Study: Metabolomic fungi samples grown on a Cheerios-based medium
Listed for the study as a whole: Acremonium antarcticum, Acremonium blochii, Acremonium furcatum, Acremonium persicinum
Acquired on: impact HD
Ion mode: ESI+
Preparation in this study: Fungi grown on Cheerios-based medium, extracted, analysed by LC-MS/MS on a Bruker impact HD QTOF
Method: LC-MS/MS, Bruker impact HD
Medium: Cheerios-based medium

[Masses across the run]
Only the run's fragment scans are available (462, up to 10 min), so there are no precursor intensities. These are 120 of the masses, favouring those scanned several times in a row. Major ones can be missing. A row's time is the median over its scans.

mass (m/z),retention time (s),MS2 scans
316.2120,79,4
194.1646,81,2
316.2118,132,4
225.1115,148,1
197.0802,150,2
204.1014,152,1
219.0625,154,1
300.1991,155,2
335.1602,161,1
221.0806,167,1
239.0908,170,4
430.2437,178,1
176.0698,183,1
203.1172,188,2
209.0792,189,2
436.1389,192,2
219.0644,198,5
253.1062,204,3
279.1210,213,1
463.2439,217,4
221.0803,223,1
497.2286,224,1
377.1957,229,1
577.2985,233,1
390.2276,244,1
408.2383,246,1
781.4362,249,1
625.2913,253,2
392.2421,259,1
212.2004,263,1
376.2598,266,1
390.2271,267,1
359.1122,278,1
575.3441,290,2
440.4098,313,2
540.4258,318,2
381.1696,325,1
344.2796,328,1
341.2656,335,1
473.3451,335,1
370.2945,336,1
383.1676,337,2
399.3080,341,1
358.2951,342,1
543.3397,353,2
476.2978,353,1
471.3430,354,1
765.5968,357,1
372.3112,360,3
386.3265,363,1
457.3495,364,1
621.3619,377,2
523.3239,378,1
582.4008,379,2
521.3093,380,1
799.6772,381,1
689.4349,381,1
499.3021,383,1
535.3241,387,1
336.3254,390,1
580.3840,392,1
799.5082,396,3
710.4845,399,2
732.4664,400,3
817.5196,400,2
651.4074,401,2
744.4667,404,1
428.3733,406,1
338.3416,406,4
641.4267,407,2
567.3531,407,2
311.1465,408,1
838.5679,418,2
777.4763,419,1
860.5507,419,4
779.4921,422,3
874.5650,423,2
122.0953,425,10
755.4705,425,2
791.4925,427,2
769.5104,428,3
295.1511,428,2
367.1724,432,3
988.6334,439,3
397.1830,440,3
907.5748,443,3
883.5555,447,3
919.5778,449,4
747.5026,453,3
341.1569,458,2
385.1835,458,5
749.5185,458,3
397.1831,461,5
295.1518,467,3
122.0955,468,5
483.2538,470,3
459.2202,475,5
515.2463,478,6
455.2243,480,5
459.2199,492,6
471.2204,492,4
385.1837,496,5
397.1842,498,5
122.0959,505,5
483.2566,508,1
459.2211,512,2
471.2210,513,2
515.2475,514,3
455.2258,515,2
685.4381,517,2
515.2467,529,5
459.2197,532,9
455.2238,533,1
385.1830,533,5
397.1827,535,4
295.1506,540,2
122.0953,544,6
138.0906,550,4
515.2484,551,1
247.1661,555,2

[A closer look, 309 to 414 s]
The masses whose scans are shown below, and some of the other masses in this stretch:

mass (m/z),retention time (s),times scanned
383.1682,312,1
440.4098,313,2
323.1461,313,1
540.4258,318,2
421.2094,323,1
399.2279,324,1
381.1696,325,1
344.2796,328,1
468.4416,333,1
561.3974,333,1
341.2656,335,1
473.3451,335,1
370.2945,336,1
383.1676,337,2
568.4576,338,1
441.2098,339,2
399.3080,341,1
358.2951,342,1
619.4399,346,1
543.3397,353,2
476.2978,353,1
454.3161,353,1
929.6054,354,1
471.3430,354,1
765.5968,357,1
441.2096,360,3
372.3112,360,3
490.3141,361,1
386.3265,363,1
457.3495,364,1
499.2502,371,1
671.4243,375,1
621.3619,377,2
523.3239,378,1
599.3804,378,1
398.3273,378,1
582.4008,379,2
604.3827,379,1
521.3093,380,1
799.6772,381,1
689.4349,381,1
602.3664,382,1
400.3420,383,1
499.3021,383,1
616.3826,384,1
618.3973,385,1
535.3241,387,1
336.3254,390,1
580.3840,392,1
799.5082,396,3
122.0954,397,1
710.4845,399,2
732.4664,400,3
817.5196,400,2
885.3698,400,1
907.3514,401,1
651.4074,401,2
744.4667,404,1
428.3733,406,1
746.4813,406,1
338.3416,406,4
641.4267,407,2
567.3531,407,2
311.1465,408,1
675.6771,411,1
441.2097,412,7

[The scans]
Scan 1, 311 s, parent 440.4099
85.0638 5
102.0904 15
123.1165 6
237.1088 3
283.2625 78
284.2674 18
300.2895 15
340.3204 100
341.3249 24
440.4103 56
Candidate ion formulas, none certain: C27H54NO3+, score 0.89. The first would be C27H53NO3 as [M+H]+. If C27H54NO3+: assigned product ions: 340.3204 C21H42NO2+, 300.2895 C18H38NO2+, 283.2625 C18H35O2+, 123.1165 C9H15+, 102.0904 C5H12NO+, 85.0638 C5H9O+.

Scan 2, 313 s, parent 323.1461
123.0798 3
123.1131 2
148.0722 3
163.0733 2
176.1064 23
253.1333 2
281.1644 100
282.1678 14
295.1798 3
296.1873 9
Tentative composition C15H24NaO6+. The call may need more than this one scan. Some main peaks are unassigned, so the spectrum may be mixed.

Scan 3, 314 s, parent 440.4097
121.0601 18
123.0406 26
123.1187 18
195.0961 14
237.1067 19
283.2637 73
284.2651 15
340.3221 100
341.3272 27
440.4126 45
Tentative composition C27H54NO3+.

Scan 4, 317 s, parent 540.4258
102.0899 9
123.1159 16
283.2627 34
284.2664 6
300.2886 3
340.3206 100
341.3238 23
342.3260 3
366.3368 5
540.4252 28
C31H58NO6+; most likely C31H57NO6 as [M+H]+. No structure assigned.
Structure candidates for C31H57NO6 [M+H]+, most likely first: CCCCCCCCCCCCCCCC(=O)OCCN1C(C)(C)CC(OC(=O)CCC(=O)O)CC1(C)C (in silico) 0.23 | not listed 0.77
Peak assignments: 102.0899: C5H12NO+ | 123.1159: C9H15+ | 283.2627: C18H35O2+ | 340.3206: C21H42NO2+ | 540.4252: C31H58NO6+ (precursor)

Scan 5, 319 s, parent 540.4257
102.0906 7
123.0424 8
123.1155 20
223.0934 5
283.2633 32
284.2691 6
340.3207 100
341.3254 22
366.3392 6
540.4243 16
C31H58NO6+; most likely C31H57NO6 as [M+H]+. No structure assigned.
Structure candidates for C31H57NO6 [M+H]+, most likely first: CCCCCCCCCCCCCCCC(=O)OCCN1C(C)(C)CC(OC(=O)CCC(=O)O)CC1(C)C (in silico) 0.23 | not listed 0.77
Peak assignments: 102.0906: C5H12NO+ | 123.1155: C9H15+ | 340.3207: C21H42NO2+ | 540.4243: C31H58NO6+ (precursor)

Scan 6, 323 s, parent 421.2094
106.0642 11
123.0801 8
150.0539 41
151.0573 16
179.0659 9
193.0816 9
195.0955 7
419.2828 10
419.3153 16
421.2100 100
Fragments with one fitting formula: 123.0801 C8H11O+, 106.0642 C7H8N+.

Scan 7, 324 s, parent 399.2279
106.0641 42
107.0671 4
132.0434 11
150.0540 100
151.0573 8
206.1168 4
[M+H]+ of C23H30N2O4; a weak lead is CCCCOC(=O)Nc1ccc(Cc2ccc(NC(=O)OCCCC)cc2)cc1 or something close to it. Class: Benzene and substituted derivatives.
Structure candidates for C23H30N2O4 [M+H]+, most likely first: CCCCOC(=O)Nc1ccc(Cc2ccc(NC(=O)OCCCC)cc2)cc1 0.20 | CC(C)COC(=O)Nc1ccc(Cc2ccc(NC(=O)OCC(C)C)cc2)cc1 0.19 | not listed 0.61
Peak assignments: 106.0641: C7H8N+ | 132.0434: C8H6NO+ | 150.0540: C8H8NO2+

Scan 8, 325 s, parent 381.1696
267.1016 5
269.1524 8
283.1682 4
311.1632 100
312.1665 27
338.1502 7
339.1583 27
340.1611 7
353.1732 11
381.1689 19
C23H25O5+; most likely C23H24O5 as [M+H]+. No structure assigned.
Structure candidates for C23H24O5 [M+H]+, most likely first: rotiorin, CCC(C)C=C(C)C=CC1=CC2=CC3=C(C(C)=O)C(=O)OC3(C)C(=O)C2=CO1 0.35 | CCC(C)C=C(C)C=CC1=CC2=CC(=O)C3(C)OC(=O)C(C(C)=O)=C3C2=CO1 0.20 | not listed 0.45
Peak assignments: 269.1524: C18H21O2+ | 283.1682: C19H23O2+ | 311.1632: C20H23O3+ | 339.1583: C21H23O4+ | 353.1732: C22H25O4+ | 381.1689: C23H25O5+ (precursor)

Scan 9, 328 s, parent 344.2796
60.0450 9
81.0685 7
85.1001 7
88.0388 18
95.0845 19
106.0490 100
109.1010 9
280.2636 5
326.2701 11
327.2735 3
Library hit: Ser-C16:0; C19H37NO4; [M+H]+; CCCCCCCCCCCCCCCC(=O)NC(CO)C(=O)O. Branching and double-bond position are not determined by this spectrum.
Peak assignments: 81.0685: C6H9+ | 85.1001: C6H13+ | 88.0388: C3H6NO2+ | 95.0845: C7H11+ | 106.0490: C3H8NO3+ | 109.1010: C8H13+

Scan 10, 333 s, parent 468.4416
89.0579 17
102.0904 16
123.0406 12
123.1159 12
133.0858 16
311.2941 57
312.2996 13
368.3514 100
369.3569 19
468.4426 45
Tentative composition C29H58NO3+.
Peak assignments: 102.0904: C5H12NO+ | 123.1159: C9H15+ | 311.2941: C20H39O2+ | 368.3514: C23H46NO2+ | 468.4426: C29H58NO3+ (precursor)

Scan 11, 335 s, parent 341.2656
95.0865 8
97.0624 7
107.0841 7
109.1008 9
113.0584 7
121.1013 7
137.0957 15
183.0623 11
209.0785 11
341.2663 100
Fragments with one fitting formula: 137.0957 C9H13O+, 109.1008 C8H13+, 107.0841 C8H11+.

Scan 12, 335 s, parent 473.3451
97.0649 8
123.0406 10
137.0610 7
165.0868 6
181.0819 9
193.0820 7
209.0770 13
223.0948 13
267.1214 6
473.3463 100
Fragments with one fitting formula: 97.0649 C6H9O+.

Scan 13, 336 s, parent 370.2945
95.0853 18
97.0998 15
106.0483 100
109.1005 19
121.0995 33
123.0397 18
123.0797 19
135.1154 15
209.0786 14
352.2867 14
The ion is C21H40NO4+. A better scan would help confirm this.
Peak assignments: 95.0853: C7H11+ | 97.0998: C7H13+ | 106.0483: C3H8NO3+ | 109.1005: C8H13+ | 121.0995: C9H13+ | 123.0797: C8H11O+ | 135.1154: C10H15+

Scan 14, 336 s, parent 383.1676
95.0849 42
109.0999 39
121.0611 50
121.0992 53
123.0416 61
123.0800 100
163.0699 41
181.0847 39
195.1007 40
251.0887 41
Tentative composition C19H27O8+. A better scan would help confirm this. Some main peaks are unassigned, so the spectrum may be mixed.

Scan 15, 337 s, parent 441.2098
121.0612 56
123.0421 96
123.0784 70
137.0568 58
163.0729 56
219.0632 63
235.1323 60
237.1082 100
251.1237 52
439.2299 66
Tentative composition C20H34NaO9+. A better scan would help confirm this.
Peak assignments: 121.0612: C6H10NaO+ | 163.0729: C8H12NaO2+ | 219.0632: C12H11O4+ | 235.1323: C14H19O3+ | 251.1237: C12H20NaO4+

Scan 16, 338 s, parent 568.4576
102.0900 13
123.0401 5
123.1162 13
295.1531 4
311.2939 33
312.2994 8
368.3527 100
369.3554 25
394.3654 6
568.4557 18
C33H62NO6+; most likely C33H61NO6 as [M+H]+. No structure assigned.

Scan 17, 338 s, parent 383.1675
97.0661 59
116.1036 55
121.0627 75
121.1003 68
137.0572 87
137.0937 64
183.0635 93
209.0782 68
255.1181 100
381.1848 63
Tentative composition C19H27O8+. A better scan would help confirm this. Some main peaks are unassigned, so the spectrum may be mixed.

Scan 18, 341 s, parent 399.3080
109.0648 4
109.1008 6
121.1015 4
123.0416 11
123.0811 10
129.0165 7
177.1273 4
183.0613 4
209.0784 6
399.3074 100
Tentative composition C21H44NaO5+. Another ion of the same compound would help confirm this.

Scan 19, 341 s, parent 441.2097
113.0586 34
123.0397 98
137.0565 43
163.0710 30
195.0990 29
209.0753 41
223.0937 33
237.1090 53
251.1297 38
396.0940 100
Unknown.

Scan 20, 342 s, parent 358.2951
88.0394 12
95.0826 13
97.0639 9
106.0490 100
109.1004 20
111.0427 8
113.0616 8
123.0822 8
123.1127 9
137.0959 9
Tentative composition C20H40NO4+. Another ion of the same compound would help confirm this.
Peak assignments: 88.0394: C3H6NO2+ | 97.0639: C6H9O+ | 106.0490: C3H8NO3+ | 109.1004: C8H13+ | 111.0427: C6H7O2+ | 137.0959: C9H13O+

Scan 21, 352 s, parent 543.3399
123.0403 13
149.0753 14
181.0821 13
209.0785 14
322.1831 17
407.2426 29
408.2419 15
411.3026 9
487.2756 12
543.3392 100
Mass differences fit C4H8 to 487.2756.

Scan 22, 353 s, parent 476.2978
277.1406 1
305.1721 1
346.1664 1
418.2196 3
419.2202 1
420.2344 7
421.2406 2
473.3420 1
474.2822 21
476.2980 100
Tentative composition C25H43NNaO6+. A better scan would help confirm this.

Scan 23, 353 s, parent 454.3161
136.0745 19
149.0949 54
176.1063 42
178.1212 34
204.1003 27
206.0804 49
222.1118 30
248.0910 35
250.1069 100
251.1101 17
Tentative composition C25H44NO6+. Another ion of the same compound would help confirm this.
Peak assignments: 136.0745: C8H10NO+ | 149.0949: C10H13O+ | 176.1063: C11H14NO+ | 178.1212: C11H16NO+ | 204.1003: C12H14NO2+ | 206.0804: C11H12NO3+ | 222.1118: C12H16NO3+ | 248.0910: C13H14NO4+

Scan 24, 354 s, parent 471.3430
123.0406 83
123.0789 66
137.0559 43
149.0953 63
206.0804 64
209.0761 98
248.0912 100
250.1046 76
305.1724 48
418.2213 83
Tentative composition C25H47N2O6+. Another ion of the same compound would help confirm this.

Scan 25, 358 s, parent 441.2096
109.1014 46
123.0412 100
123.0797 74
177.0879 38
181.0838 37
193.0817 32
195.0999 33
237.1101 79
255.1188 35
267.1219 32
C20H34NaO9+; most likely C20H34O9 as [M+Na]+. No structure assigned. A better scan would help confirm this.
Peak assignments: 109.1014: C8H13+ | 123.0797: C8H11O+ | 177.0879: C9H14NaO2+ | 193.0817: C9H14NaO3+ | 195.0999: C11H15O3+ | 255.1188: C11H20NaO5+ | 267.1219: C14H19O5+

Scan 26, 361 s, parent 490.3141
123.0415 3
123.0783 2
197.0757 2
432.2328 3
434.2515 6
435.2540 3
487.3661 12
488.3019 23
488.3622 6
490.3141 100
No annotation.

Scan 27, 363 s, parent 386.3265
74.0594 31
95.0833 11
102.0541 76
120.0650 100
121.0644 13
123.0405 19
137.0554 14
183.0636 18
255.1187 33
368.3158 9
The ion is C22H44NO4+.
Peak assignments: 74.0594: C3H8NO+ | 102.0541: C4H8NO2+ | 120.0650: C4H10NO3+ | 121.0644: C8H9O+

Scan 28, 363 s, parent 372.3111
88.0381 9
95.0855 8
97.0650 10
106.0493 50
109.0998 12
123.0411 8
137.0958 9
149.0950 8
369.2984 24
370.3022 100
The ion is C21H42NO4+. Some main peaks are unassigned, so the spectrum may be mixed.

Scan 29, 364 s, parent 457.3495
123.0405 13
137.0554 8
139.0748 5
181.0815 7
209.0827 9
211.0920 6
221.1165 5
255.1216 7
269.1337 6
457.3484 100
No confident match or formula.

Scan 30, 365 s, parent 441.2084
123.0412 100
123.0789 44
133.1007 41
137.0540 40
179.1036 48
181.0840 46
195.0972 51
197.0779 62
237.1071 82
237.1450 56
C20H34NaO9+; most likely C20H34O9 as [M+Na]+. No structure assigned. A better scan would help confirm this.
Peak assignments: 123.0789: C8H11O+ | 133.1007: C10H13+ | 179.1036: C9H16NaO2+ | 195.0972: C9H16NaO3+ | 197.0779: C8H14NaO4+ | 237.1450: C12H22NaO3+

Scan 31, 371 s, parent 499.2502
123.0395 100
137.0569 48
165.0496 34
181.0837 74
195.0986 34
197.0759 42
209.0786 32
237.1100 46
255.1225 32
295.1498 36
No confident match or formula.

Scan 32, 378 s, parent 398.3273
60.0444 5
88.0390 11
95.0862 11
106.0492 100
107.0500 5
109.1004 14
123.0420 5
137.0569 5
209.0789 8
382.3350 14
The ion is C23H44NO4+.
Peak assignments: 60.0444: C2H6NO+ | 88.0390: C3H6NO2+ | 106.0492: C3H8NO3+ | 109.1004: C8H13+

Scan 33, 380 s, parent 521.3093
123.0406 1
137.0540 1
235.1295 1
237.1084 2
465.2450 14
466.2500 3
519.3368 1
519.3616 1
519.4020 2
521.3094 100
Mass differences fit C4H8 to 465.2450.

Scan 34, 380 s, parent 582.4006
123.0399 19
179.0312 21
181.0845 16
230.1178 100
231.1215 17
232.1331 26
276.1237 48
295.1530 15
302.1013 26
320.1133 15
No confident match or formula.

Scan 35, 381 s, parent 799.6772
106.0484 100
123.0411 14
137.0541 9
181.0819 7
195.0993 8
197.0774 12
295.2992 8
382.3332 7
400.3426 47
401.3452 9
C46H91N2O8+; most likely C23H45NO4 as [2M+H]+. No structure assigned. Another ion of the same compound would help confirm this.
Peak assignments: 106.0484: C3H8NO3+ | 295.2992: C20H39O+ | 400.3426: C26H44N2O+•

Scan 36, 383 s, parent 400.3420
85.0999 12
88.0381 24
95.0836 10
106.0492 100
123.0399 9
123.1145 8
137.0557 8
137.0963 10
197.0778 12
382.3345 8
Appears at about the same time as scan 35, and together they fit one molecule, C23H45NO4, as [2M+H]+ there and [M+H]+ here. That would make the ion C23H46NO4+.
Peak assignments: 85.0999: C6H13+ | 88.0381: C3H6NO2+ | 106.0492: C3H8NO3+ | 137.0963: C9H13O+

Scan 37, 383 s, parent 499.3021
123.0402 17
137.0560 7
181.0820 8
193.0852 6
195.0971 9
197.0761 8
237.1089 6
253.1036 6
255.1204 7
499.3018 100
C28H44NaO6+; most likely C28H44O6 as [M+Na]+. No structure assigned. Another ion of the same compound would help confirm this.
Peak assignments: 193.0852: C11H13O3+ | 195.0971: C9H16NaO3+ | 253.1036: C11H18NaO5+ | 255.1204: C13H19O5+ | 499.3018: C28H44NaO6+ (precursor)

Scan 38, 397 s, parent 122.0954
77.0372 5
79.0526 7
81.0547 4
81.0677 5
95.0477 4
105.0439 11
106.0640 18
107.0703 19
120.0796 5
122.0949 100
Mass differences fit C2H7N to 77.0372. Fragments with one fitting formula: 120.0796 C8H10N+, 107.0703 C4H11O3+, 106.0640 C7H8N+. Possible markers: 120.0796 (phenylalanine immonium).

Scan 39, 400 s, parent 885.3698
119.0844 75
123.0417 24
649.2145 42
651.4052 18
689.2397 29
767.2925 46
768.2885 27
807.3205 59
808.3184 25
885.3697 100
Mass differences fit C6H6 to 807.3205. Fragments with one fitting formula: 119.0844 C9H11+.

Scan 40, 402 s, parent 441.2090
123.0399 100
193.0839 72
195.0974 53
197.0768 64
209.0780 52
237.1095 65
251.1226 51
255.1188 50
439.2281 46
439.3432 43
C20H34NaO9+; most likely C20H34O9 as [M+Na]+. No structure assigned. A better scan would help confirm this.
Peak assignments: 193.0839: C11H13O3+ | 195.0974: C9H16NaO3+ | 197.0768: C8H14NaO4+ | 255.1188: C11H20NaO5+

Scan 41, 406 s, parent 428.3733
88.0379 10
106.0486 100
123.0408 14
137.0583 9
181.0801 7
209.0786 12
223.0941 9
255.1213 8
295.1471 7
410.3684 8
The ion is C25H50NO4+.
Peak assignments: 88.0379: C3H6NO2+ | 106.0486: C3H8NO3+

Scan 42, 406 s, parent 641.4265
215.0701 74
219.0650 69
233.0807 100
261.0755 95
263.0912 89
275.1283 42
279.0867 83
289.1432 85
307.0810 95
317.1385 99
Tentative composition C35H61O10+. Another ion of the same compound would help confirm this.
Peak assignments: 215.0701: C13H11O3+ | 219.0650: C12H11O4+ | 261.0755: C14H13O5+ | 263.0912: C14H15O5+ | 289.1432: C17H21O4+ | 307.0810: C15H15O7+

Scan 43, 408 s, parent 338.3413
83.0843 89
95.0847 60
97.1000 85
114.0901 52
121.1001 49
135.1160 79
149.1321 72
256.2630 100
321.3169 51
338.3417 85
C22H44NO+; most likely C22H43NO as [M+H]+. No structure assigned.
Peak assignments: 83.0843: C6H11+ | 95.0847: C7H11+ | 97.1000: C7H13+ | 114.0901: C6H12NO+ | 121.1001: C9H13+ | 135.1160: C10H15+ | 149.1321: C11H17+ | 256.2630: C16H34NO+ | 338.3417: C22H44NO+ (precursor)

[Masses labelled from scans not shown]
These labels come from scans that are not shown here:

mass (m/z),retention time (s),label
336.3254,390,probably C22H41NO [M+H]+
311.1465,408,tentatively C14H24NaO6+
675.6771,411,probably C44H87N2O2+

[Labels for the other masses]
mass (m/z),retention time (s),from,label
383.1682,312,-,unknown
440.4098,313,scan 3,tentatively C27H54NO3+
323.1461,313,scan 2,tentatively C15H24NaO6+ (the spectrum may be mixed)
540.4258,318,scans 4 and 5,probably C31H57NO6 [M+H]+
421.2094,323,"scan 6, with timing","probably [M+Na]+ of the molecule that gives 399.2279 (tentatively CCCCOC(=O)Nc1ccc(Cc2ccc(NC(=O)OCCCC)cc2)cc1 or an isomer), usually a lab contaminant"
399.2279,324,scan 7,"tentatively CCCCOC(=O)Nc1ccc(Cc2ccc(NC(=O)OCCCC)cc2)cc1 or an isomer, C23H30N2O4 [M+H]+, usually a lab contaminant"
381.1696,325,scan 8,probably C23H24O5 [M+H]+
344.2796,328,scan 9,"putatively Ser-C16:0 or an isomer, C19H37NO4 [M+H]+"
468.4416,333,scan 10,tentatively C29H58NO3+
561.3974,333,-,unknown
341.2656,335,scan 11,unknown
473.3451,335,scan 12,unknown
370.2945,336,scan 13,probably C21H40NO4+
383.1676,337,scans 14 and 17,tentatively C19H27O8+ (the spectrum may be mixed)
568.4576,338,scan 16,probably C33H61NO6 [M+H]+
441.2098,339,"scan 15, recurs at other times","tentatively C20H34NaO9+ (perhaps background, or a peak's tail)"
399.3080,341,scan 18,tentatively C21H44NaO5+
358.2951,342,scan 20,tentatively C20H40NO4+
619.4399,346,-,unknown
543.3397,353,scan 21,unknown
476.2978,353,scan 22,tentatively C25H43NNaO6+
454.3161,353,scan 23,tentatively C25H44NO6+
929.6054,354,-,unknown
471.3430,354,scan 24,tentatively C25H47N2O6+
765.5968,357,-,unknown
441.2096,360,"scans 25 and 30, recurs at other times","probably C20H34O9 [M+Na]+ (perhaps background, or a peak's tail)"
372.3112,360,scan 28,probably C21H42NO4+ (the spectrum may be mixed)
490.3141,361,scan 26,unknown
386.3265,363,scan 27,C22H44NO4+
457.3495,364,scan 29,unknown
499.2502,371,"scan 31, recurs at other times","unknown (perhaps background, or a peak's tail)"
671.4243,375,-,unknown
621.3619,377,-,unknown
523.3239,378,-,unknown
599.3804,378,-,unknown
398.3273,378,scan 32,C23H44NO4+
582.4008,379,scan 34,unknown
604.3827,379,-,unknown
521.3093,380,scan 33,unknown
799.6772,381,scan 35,probably C23H45NO4 [2M+H]+
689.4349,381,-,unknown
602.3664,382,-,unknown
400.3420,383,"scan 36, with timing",probably [M+H]+ of the molecule that gives 799.6772 (C23H45NO4)
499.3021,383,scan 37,probably C28H44O6 [M+Na]+
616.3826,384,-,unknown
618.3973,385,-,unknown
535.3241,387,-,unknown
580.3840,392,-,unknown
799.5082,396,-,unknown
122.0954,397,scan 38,unknown
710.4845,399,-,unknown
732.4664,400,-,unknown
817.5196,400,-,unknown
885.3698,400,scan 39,unknown
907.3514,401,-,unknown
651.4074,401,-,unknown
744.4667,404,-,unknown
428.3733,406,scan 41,C25H50NO4+
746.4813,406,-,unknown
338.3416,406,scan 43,probably C22H43NO [M+H]+
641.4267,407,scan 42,tentatively C35H61O10+
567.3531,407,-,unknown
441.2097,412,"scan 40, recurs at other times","probably C20H34O9 [M+Na]+ (perhaps background, or a peak's tail)"

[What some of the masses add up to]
- At 324 s, 2 masses probably come from one molecule, tentatively CCCCOC(=O)Nc1ccc(Cc2ccc(NC(=O)OCCCC)cc2)cc1 or an isomer (C23H30N2O4), usually a lab contaminant: 399.2279 [M+H]+ and 421.2094 [M+Na]+.
- At 381 s, 2 masses probably come from one molecule, C23H45NO4: 799.6772 [2M+H]+ and 400.3420 [M+H]+.